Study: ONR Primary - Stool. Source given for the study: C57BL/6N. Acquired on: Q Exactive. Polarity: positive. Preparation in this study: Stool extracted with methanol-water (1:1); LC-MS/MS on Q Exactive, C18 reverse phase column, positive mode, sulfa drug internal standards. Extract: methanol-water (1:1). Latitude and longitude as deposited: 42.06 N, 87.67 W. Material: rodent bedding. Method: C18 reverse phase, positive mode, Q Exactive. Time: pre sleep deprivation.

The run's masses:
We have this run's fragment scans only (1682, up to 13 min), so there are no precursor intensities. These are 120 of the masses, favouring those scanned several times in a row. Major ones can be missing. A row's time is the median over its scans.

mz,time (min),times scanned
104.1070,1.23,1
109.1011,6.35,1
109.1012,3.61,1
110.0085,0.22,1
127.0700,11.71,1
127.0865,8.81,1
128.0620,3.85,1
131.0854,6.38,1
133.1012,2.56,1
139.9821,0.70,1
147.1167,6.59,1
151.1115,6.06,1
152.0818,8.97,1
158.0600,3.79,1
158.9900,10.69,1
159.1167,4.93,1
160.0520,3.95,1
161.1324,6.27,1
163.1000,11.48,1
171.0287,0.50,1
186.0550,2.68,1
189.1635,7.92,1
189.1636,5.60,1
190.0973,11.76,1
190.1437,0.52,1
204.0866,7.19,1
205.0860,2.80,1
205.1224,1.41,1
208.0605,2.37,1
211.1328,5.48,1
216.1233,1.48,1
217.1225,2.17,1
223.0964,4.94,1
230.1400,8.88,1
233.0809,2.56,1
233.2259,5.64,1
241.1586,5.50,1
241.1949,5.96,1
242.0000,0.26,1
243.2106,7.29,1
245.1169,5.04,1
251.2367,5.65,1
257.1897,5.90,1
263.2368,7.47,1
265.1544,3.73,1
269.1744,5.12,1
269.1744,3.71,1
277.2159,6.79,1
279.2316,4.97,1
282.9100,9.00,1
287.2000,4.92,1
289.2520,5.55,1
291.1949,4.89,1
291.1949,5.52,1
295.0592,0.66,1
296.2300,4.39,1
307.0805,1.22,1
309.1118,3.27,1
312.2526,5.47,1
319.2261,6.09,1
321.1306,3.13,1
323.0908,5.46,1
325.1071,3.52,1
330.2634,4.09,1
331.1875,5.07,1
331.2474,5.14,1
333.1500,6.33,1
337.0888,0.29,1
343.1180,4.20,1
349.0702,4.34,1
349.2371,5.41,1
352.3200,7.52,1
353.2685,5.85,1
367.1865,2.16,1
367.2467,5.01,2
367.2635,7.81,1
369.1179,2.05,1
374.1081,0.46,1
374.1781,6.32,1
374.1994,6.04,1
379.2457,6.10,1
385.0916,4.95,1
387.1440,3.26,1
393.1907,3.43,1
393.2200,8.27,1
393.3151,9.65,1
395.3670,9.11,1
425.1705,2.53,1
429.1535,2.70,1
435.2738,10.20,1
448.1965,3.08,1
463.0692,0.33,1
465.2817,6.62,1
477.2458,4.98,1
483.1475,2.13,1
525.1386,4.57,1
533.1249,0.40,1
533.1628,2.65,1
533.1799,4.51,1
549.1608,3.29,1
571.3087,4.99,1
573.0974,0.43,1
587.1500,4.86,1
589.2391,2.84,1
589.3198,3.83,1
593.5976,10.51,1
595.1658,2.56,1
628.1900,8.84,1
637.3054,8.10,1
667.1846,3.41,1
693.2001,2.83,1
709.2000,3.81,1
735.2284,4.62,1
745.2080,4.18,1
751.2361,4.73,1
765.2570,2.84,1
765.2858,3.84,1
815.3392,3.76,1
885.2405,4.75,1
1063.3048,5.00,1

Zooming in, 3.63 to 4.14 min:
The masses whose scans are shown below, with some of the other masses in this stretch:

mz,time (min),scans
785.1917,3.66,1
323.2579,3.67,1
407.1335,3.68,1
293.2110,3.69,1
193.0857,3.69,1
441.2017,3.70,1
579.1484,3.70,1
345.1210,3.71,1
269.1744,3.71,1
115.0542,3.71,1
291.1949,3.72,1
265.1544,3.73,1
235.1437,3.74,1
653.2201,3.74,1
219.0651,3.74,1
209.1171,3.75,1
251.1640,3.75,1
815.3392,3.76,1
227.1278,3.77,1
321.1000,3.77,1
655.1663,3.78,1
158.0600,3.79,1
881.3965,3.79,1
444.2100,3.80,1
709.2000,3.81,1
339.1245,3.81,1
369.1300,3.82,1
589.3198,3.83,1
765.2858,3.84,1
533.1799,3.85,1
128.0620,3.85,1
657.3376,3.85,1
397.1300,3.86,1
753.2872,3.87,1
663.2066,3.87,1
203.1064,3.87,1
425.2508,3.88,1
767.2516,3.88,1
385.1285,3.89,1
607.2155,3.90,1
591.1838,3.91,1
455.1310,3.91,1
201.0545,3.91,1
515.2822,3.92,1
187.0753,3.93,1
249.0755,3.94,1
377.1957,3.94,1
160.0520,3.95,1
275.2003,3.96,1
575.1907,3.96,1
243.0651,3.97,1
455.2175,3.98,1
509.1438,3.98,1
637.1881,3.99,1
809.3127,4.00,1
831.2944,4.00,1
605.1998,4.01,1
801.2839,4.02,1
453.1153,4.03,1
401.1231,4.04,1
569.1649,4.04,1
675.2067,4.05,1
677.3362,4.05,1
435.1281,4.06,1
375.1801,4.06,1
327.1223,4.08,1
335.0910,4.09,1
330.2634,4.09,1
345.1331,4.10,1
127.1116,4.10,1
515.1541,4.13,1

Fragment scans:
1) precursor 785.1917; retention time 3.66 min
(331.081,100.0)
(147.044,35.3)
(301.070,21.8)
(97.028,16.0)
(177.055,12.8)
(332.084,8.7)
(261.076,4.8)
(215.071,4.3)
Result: Ion C37H37O19+, likely [M+H]+ of C37H36O19; structure open. Class: Flavonoids.
Fragment ions:
97.028 = C5H5O2+
147.044 = C9H7O2+
177.055 = C10H9O3+
215.071 = C13H11O3+
261.076 = C14H13O5+
301.070 = C16H13O6+
331.081 = C17H15O7+

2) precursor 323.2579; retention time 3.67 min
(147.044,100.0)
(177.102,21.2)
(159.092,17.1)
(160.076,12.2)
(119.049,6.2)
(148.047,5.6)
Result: The ion is C20H35O3+. A better scan would help confirm this.

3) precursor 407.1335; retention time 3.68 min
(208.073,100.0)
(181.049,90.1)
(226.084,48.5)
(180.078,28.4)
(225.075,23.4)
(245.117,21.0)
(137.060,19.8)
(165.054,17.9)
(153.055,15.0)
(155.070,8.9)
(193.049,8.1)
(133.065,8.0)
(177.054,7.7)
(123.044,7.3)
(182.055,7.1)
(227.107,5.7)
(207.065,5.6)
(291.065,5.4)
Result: Ion C20H23O9+, likely [M+H]+ of C20H22O9; structure open.
Candidates for C20H22O9 [M+H]+, with the chance of each:
COc1cc(C(=O)C(CO)Oc2c(OC)cc(C=O)cc2OC)cc(OC)c1O (in silico) (13%)
none of these (87%)
Fragment ions:
123.044 = C7H7O2+
133.065 = C9H9O+
137.060 = C8H9O2+
153.055 = C8H9O3+
155.070 = C8H11O3+
165.054 = C9H9O3+
177.054 = C10H9O3+
180.078 = C10H12O3+•
181.049 = C9H9O4+
193.049 = C10H9O4+
207.065 = C11H11O4+
208.073 = C11H12O4+•
225.075 = C11H13O5+
226.084 = C11H14O5+•
227.107 = C15H15O2+
245.117 = C15H17O3+
291.065 = C18H11O4+

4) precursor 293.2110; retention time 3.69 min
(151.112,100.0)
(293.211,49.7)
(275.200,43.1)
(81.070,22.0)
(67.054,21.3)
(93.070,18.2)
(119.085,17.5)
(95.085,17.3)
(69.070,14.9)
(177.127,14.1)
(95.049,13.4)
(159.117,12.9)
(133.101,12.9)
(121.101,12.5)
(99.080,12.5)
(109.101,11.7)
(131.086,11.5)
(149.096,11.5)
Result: The ion is C18H29O3+. Class: Fatty Acyls.
Fragment ions:
67.054 = C5H7+
69.070 = C5H9+
81.070 = C6H9+
93.070 = C7H9+
95.049 = C6H7O+
95.085 = C7H11+
99.080 = C6H11O+
109.101 = C8H13+
119.085 = C9H11+
121.101 = C9H13+
131.086 = C10H11+
133.101 = C10H13+
149.096 = C10H13O+
151.112 = C10H15O+
159.117 = C12H15+
177.127 = C12H17O+
275.200 = C18H27O2+ loss of H2O
293.211 = C18H29O3+ (precursor)

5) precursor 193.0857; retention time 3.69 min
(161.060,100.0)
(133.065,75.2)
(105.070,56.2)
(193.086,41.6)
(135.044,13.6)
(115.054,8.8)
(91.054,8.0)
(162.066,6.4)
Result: Sinapyl alcohol, C11H14O4, [M+H-H2O]+, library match (level 2). SMILES c1(O)c(OC)cc(C=CCO)cc1OC. Belongs to Phenols.
Fragment ions:
91.054 = C7H7+ benzyl/tropylium
105.070 = C8H9+ loss of C3H4O3
115.054 = C9H7+ loss of C2H6O3
133.065 = C9H9O+ loss of C2H4O2
135.044 = C8H7O2+ loss of C3H6O
161.060 = C10H9O2+ loss of CH4O
193.086 = C11H13O3+ (precursor)

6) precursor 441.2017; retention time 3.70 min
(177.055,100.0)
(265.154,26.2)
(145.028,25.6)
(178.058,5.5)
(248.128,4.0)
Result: [M+H]+ of Diferuloyl putrescine (C24H28N2O6); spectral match. COc1cc(C=CC(=O)NCCCCNC(=O)C=Cc2ccc(O)c(OC)c2)ccc1O. (Phenols).
Fragment ions:
145.028 = C9H5O2+
177.055 = C10H9O3+ feruloyl acylium
248.128 = C14H18NO3+ (*CCCCNC(=O)C=Cc1ccc(O)c(OC)c1)
265.154 = C14H21N2O3+ (*NCCCCNC(=O)C=Cc1ccc(O)c(OC)c1)

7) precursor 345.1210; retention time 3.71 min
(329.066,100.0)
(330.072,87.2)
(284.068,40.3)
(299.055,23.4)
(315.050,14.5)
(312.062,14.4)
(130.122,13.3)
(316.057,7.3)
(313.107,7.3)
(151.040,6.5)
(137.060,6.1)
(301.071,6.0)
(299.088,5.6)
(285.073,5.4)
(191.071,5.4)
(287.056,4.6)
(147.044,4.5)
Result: Best ion formula, uncertain: C19H18N2NaO3+. This ion alone may not settle the call.

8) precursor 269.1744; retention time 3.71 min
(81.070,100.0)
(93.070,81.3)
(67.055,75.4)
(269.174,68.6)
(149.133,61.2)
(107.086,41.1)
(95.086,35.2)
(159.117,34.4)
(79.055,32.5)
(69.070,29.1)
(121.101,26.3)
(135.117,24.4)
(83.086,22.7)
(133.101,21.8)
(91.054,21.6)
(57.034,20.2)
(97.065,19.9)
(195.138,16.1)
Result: The ion is C15H25O4+.
Fragment ions:
57.034 = C3H5O+
67.055 = C5H7+
69.070 = C5H9+
79.055 = C6H7+
81.070 = C6H9+
83.086 = C6H11+
91.054 = C7H7+
93.070 = C7H9+
95.086 = C7H11+
97.065 = C6H9O+
107.086 = C8H11+
121.101 = C9H13+
133.101 = C10H13+
135.117 = C10H15+
149.133 = C11H17+
159.117 = C12H15+
195.138 = C12H19O2+ loss of C3H6O2
269.174 = C15H25O4+ (precursor)

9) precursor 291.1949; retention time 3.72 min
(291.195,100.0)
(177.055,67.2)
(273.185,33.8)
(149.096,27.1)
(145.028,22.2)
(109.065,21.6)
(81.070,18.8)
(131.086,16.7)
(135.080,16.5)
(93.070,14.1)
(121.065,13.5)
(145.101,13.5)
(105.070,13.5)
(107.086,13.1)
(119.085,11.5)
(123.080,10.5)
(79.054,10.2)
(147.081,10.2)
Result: The ion is C18H27O3+.
Fragment ions:
79.054 = C6H7+
81.070 = C6H9+
93.070 = C7H9+
105.070 = C8H9+
107.086 = C8H11+
109.065 = C7H9O+
119.085 = C9H11+
121.065 = C8H9O+
123.080 = C8H11O+
131.086 = C10H11+
135.080 = C9H11O+
145.028 = C9H5O2+
145.101 = C11H13+
147.081 = C10H11O+
149.096 = C10H13O+
177.055 = C10H9O3+
273.185 = C18H25O2+ loss of H2O
291.195 = C18H27O3+ (precursor)

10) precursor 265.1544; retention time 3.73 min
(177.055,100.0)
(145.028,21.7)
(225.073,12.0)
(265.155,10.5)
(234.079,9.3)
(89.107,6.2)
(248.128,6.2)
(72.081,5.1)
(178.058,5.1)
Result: C14H20N2O3, seen as [M+H]+. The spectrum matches Feruloylputrescine, COc1cc(C=CC(=O)NCCCCN)ccc1O (MSI level 2). No standard was run, so an isomer is possible. Class: Phenylpropanoids and polyketides > Cinnamic acids and derivatives.
Fragment ions:
72.081 = C4H10N+ (*CCCCN)
89.107 = C4H13N2+ (*NCCCCN)
145.028 = C9H5O2+
177.055 = C10H9O3+ feruloyl acylium
248.128 = C14H18NO3+ loss of NH3
265.155 = C14H21N2O3+ (precursor)

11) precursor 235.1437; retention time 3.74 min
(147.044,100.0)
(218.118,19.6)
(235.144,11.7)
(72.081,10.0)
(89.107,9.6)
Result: Formula C13H18N2O2, ion [M+H]+. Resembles Coumaroyl putrescin (NCCCCNC(=O)C=Cc1ccc(O)cc1) but not peak for peak; possibly an isomer. Class: Phenylpropanoids and polyketides / Cinnamic acids and derivatives.
Fragment ions:
89.107 = C4H13N2+
147.044 = C9H7O2+ loss of C4H12N2
218.118 = C13H16NO2+ loss of NH3
235.144 = C13H19N2O2+ (precursor)

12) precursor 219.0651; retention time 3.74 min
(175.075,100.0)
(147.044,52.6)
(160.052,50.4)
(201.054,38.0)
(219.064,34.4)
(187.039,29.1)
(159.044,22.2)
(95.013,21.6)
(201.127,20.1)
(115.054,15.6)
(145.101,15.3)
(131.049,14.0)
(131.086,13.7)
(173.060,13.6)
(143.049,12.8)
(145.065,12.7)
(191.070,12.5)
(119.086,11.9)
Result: Ion C12H11O4+, likely [M+H]+ of C12H10O4; structure open.
Fragment ions:
95.013 = C5H3O2+
115.054 = C9H7+
119.086 = C9H11+ loss of C3O4
131.049 = C9H7O+ loss of C3H4O3
131.086 = C10H11+ loss of C2O4
143.049 = C10H7O+ loss of C2H4O3
145.065 = C10H9O+ loss of C2H2O3
147.044 = C9H7O2+ loss of C3H4O2
159.044 = C10H7O2+ loss of C2H4O2
160.052 = C10H8O2+•
173.060 = C11H9O2+ loss of CH2O2
175.075 = C11H11O2+ loss of CO2
187.039 = C11H7O3+ loss of CH4O
191.070 = C11H11O3+ loss of CO
201.054 = C12H9O3+ loss of H2O
219.064 = C12H11O4+ (precursor)

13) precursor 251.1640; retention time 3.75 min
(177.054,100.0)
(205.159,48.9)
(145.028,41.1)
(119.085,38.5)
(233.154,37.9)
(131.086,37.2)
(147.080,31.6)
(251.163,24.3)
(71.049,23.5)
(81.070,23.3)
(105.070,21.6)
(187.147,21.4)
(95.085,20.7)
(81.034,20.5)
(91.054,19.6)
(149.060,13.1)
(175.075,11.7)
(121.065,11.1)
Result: Ion C15H23O3+, likely [M+H]+ of C15H22O3; structure open.
Fragment ions:
71.049 = C4H7O+
81.034 = C5H5O+
81.070 = C6H9+
91.054 = C7H7+
95.085 = C7H11+
105.070 = C8H9+
119.085 = C9H11+
121.065 = C8H9O+
131.086 = C10H11+
147.080 = C10H11O+
149.060 = C9H9O2+
187.147 = C14H19+ loss of CH2O2 + H2O
205.159 = C14H21O+ loss of CH2O2
233.154 = C15H21O2+ loss of H2O
251.163 = C15H23O3+ (precursor)

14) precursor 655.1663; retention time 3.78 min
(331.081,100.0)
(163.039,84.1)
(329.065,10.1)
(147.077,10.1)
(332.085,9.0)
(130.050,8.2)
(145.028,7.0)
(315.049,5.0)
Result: The ion is C32H31O15+. Class: Flavonoids.
Fragment ions:
145.028 = C9H5O2+
163.039 = C9H7O3+
315.049 = C16H11O7+
329.065 = C17H13O7+
331.081 = C17H15O7+

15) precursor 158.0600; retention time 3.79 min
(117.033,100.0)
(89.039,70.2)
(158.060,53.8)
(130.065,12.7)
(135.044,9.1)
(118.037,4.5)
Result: Best ion formula, uncertain: C10H8NO+.
Fragment ions:
89.039 = C7H5+ loss of C3H3NO
117.033 = C8H5O+ loss of C2H3N
130.065 = C9H8N+ loss of CO
158.060 = C10H8NO+ (precursor)

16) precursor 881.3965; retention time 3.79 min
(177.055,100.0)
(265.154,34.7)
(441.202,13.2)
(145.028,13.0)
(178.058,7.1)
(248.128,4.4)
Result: The ion is C48H57N4O12+. Class: Cinnamic acids and derivatives.
Fragment ions:
145.028 = C9H5O2+
177.055 = C10H9O3+
248.128 = C14H18NO3+
265.154 = C14H21N2O3+
441.202 = C24H29N2O6+

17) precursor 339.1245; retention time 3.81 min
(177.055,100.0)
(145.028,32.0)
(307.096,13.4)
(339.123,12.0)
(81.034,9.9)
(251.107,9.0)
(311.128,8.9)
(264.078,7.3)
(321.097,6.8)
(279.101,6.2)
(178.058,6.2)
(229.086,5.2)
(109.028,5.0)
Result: The ion is C20H19O5+.
Fragment ions:
81.034 = C5H5O+
109.028 = C6H5O2+
145.028 = C9H5O2+
177.055 = C10H9O3+
229.086 = C14H13O3+
251.107 = C17H15O2+ loss of C3H4O3
279.101 = C18H15O3+ loss of C2H4O2
307.096 = C19H15O4+ loss of CH4O
311.128 = C19H19O4+ loss of CO
339.123 = C20H19O5+ (precursor)

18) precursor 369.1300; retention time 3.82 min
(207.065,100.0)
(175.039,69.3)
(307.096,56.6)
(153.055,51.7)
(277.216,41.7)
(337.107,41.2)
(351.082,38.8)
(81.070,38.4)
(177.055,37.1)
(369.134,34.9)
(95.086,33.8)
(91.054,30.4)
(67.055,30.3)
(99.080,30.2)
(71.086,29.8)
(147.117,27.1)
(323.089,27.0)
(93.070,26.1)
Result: Best ion formula, uncertain: C19H22NaO6+.
Fragment ions:
67.055 = C5H7+
71.086 = C5H11+
81.070 = C6H9+
91.054 = C7H7+
93.070 = C7H9+
95.086 = C7H11+
99.080 = C6H11O+
147.117 = C11H15+
153.055 = C8H9O3+
175.039 = C10H7O3+
177.055 = C10H9O3+
207.065 = C11H11O4+
323.089 = C17H16NaO5+ loss of C2H6O
369.134 = C19H22NaO6+ (precursor)

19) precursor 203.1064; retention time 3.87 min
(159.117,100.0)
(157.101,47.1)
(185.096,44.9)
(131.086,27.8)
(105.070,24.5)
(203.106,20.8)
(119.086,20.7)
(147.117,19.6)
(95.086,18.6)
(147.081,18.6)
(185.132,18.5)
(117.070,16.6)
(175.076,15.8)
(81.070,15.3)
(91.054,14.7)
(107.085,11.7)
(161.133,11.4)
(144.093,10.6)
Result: The ion is C13H15O2+.
Fragment ions:
81.070 = C6H9+
91.054 = C7H7+
95.086 = C7H11+
105.070 = C8H9+ loss of C5H6O2
107.085 = C8H11+ loss of C5H4O2
117.070 = C9H9+ loss of C4H6O2
119.086 = C9H11+ loss of C4H4O2
131.086 = C10H11+ loss of C3H4O2
144.093 = C11H12+•
147.081 = C10H11O+ loss of C3H4O
147.117 = C11H15+ loss of C2O2
157.101 = C12H13+ loss of CH2O2
159.117 = C12H15+ loss of CO2
175.076 = C11H11O2+ loss of C2H4
185.096 = C13H13O+ loss of H2O
203.106 = C13H15O2+ (precursor)

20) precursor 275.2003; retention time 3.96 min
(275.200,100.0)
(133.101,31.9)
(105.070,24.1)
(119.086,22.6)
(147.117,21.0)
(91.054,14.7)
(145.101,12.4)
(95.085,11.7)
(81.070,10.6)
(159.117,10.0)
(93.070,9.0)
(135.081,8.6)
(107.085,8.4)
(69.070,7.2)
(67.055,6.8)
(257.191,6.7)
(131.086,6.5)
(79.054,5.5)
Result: The ion is C18H27O2+. Class: Fatty Acyls.
Fragment ions:
67.055 = C5H7+
69.070 = C5H9+
79.054 = C6H7+
81.070 = C6H9+
91.054 = C7H7+
93.070 = C7H9+
95.085 = C7H11+
105.070 = C8H9+
107.085 = C8H11+
119.086 = C9H11+
131.086 = C10H11+
133.101 = C10H13+
135.081 = C9H11O+
145.101 = C11H13+
147.117 = C11H15+
159.117 = C12H15+
275.200 = C18H27O2+ (precursor)

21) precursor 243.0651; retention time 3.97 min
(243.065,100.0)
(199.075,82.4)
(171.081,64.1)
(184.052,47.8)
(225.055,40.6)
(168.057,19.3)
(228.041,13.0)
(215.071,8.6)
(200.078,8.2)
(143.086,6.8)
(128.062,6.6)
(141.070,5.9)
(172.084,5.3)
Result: The ion is C14H11O4+. Class: Benzofurans.
Fragment ions:
141.070 = C11H9+
143.086 = C11H11+ loss of C3O4
168.057 = C12H8O+•
171.081 = C12H11O+ loss of C2O3
184.052 = C12H8O2+•
199.075 = C13H11O2+ loss of CO2
215.071 = C13H11O3+ loss of CO
225.055 = C14H9O3+ loss of H2O
228.041 = C13H8O4+•
243.065 = C14H11O4+ (precursor)

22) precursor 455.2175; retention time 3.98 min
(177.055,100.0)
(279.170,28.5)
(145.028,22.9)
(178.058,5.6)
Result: Level 3: related to the [M+H]+ ion of Diferuloyl putrescine, COc1cc(C=CC(=O)NCCCCNC(=O)C=Cc2ccc(O)c(OC)c2)ccc1O, with +CH2 (+14.0157 Da). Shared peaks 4, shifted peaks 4. Likely C25H30N2O6, observed as [M+H]+. Likely change: one more CH2 (methylated form or homolog). The link is tentative.
Fragment ions:
145.028 = C9H5O2+
177.055 = C10H9O3+
279.170 = C15H23N2O3+

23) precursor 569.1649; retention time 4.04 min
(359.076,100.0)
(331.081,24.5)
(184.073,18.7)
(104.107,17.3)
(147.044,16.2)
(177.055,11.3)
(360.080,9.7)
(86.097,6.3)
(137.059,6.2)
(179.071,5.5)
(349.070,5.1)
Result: By mass alone: 104.107 C5H14NO+, 86.097 C5H12N+. No formula scored well. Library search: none.

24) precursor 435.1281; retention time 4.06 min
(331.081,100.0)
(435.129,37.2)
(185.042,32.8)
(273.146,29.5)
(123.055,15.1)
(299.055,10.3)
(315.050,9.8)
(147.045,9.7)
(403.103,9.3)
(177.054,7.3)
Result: The ion is C21H23O10+.
Fragment ions:
147.045 = C9H7O2+
177.054 = C10H9O3+
299.055 = C16H11O6+
315.050 = C16H11O7+
331.081 = C17H15O7+
403.103 = C20H19O9+ loss of CH4O
435.129 = C21H23O10+ (precursor)

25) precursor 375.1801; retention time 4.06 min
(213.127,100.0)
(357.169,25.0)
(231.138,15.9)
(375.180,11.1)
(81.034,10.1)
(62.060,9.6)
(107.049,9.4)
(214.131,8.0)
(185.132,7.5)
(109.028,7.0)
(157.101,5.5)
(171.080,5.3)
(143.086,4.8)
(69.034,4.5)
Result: The ion is C21H27O6+.
Fragment ions:
69.034 = C4H5O+
81.034 = C5H5O+
107.049 = C7H7O+
109.028 = C6H5O2+
143.086 = C11H11+
157.101 = C12H13+
171.080 = C12H11O+
185.132 = C14H17+
213.127 = C15H17O+
231.138 = C15H19O2+
357.169 = C21H25O5+ loss of H2O
375.180 = C21H27O6+ (precursor)

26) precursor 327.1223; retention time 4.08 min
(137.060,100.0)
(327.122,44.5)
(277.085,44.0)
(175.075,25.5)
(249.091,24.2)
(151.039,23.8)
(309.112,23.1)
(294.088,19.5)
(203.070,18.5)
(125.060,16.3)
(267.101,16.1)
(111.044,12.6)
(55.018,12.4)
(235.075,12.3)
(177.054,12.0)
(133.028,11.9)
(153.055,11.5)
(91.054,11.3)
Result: The ion is C19H19O5+.
Fragment ions:
55.018 = C3H3O+
91.054 = C7H7+
111.044 = C6H7O2+
125.060 = C7H9O2+
133.028 = C8H5O2+
137.060 = C8H9O2+
151.039 = C8H7O3+
153.055 = C8H9O3+
175.075 = C11H11O2+
177.054 = C10H9O3+
203.070 = C12H11O3+
235.075 = C16H11O2+ loss of C3H8O3
249.091 = C17H13O2+ loss of C2H6O3
267.101 = C17H15O3+ loss of C2H4O2
277.085 = C18H13O3+
294.088 = C18H14O4+•
309.112 = C19H17O4+ loss of H2O
327.122 = C19H19O5+ (precursor)

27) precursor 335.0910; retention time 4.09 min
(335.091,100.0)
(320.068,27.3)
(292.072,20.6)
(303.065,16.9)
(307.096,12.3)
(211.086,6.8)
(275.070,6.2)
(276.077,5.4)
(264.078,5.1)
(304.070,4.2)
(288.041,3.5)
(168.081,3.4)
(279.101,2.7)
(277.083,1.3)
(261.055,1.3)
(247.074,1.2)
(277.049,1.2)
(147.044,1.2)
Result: The ion is C20H15O5+.
Fragment ions:
147.044 = C9H7O2+
261.055 = C17H9O3+ loss of C3H6O2
264.078 = C17H12O3+•
275.070 = C18H11O3+ loss of C2H4O2
276.077 = C18H12O3+•
277.049 = C17H9O4+ loss of C3H6O
279.101 = C18H15O3+ loss of C2O2
292.072 = C18H12O4+•
303.065 = C19H11O4+ loss of CH4O
307.096 = C19H15O4+ loss of CO
320.068 = C19H12O5+•
335.091 = C20H15O5+ (precursor)

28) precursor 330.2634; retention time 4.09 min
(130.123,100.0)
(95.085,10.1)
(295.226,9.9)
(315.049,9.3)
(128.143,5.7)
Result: The ion is C18H36NO4+.
Fragment ions:
95.085 = C7H11+
128.143 = C8H18N+
130.123 = C7H16NO+
295.226 = C18H31O3+ loss of H2O + NH3

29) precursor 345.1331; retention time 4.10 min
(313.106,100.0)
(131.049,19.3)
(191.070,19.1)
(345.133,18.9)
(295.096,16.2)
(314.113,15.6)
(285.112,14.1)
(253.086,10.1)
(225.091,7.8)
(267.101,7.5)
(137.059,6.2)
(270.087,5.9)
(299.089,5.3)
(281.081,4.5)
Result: The ion is C19H21O6+.
Fragment ions:
131.049 = C9H7O+
137.059 = C8H9O2+
191.070 = C11H11O3+
225.091 = C15H13O2+
253.086 = C16H13O3+ loss of C3H8O3
267.101 = C17H15O3+ loss of C2H6O3
281.081 = C17H13O4+
285.112 = C17H17O4+ loss of C2H4O2
295.096 = C18H15O4+
313.106 = C18H17O5+ loss of CH4O
345.133 = C19H21O6+ (precursor)

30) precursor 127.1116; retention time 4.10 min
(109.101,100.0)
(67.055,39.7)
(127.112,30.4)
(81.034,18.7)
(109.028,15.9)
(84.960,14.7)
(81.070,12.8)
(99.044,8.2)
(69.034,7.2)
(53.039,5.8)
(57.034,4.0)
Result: The ion is C8H15O+.
Fragment ions:
53.039 = C4H5+ loss of C4H10O
57.034 = C3H5O+ loss of C5H10
67.055 = C5H7+ loss of C3H8O
69.034 = C4H5O+ loss of C4H10
81.070 = C6H9+ loss of C2H6O
109.101 = C8H13+ loss of H2O
127.112 = C8H15O+ (precursor)

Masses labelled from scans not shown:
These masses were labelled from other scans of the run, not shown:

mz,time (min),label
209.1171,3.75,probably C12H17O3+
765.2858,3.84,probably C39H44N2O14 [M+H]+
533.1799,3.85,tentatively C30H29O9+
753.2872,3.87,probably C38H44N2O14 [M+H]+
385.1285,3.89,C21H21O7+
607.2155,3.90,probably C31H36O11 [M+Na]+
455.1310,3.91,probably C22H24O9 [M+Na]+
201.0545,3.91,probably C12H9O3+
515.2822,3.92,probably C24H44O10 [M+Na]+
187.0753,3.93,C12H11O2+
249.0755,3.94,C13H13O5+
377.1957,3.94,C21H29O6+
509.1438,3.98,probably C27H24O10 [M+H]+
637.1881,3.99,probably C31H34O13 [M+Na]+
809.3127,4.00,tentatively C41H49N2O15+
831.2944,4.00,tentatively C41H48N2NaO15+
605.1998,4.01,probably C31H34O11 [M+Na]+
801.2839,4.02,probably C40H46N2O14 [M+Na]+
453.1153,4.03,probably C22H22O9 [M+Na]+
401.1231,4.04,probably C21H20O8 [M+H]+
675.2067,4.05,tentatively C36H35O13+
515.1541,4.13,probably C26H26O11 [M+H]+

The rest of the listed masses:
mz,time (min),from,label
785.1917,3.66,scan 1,probably C37H36O19 [M+H]+
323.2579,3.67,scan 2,probably C20H35O3+
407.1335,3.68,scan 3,probably C20H22O9 [M+H]+
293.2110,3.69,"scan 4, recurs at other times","C18H29O3+ (perhaps background, or a peak's tail)"
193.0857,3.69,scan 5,"putatively Sinapyl alcohol, C11H14O4 [M+H-H2O]+"
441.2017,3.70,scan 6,"putatively Diferuloyl putrescine, C24H28N2O6 [M+H]+"
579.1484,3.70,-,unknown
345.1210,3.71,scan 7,tentatively C19H18N2NaO3+
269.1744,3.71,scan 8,C15H25O4+
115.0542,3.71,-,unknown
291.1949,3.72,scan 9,C18H27O3+
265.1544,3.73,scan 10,"putatively Feruloylputrescine, C14H20N2O3 [M+H]+"
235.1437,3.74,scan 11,"tentatively Coumaroyl putrescin or an isomer, C13H18N2O2 [M+H]+"
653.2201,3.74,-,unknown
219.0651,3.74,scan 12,probably C12H10O4 [M+H]+
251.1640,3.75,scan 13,probably C15H22O3 [M+H]+
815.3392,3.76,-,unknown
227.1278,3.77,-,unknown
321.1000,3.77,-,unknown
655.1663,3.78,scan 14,C32H31O15+
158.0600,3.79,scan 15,tentatively C10H8NO+
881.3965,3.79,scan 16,C48H57N4O12+
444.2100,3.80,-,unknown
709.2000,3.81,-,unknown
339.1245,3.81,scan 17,C20H19O5+
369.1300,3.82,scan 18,tentatively C19H22NaO6+
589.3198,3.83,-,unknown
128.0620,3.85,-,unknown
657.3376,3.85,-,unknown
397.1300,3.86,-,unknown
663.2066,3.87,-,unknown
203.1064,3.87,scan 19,C13H15O2+
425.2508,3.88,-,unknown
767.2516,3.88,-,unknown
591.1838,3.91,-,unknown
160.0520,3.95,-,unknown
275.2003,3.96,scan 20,C18H27O2+
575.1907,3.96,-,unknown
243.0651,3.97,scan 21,C14H11O4+
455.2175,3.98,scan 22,probably C25H30N2O6 [M+H]+
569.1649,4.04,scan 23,unknown
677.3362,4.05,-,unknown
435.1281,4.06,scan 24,C21H23O10+
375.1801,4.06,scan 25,C21H27O6+
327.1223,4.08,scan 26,C19H19O5+
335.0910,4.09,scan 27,C20H15O5+
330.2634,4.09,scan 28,C18H36NO4+
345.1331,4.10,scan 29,C19H21O6+
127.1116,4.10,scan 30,C8H15O+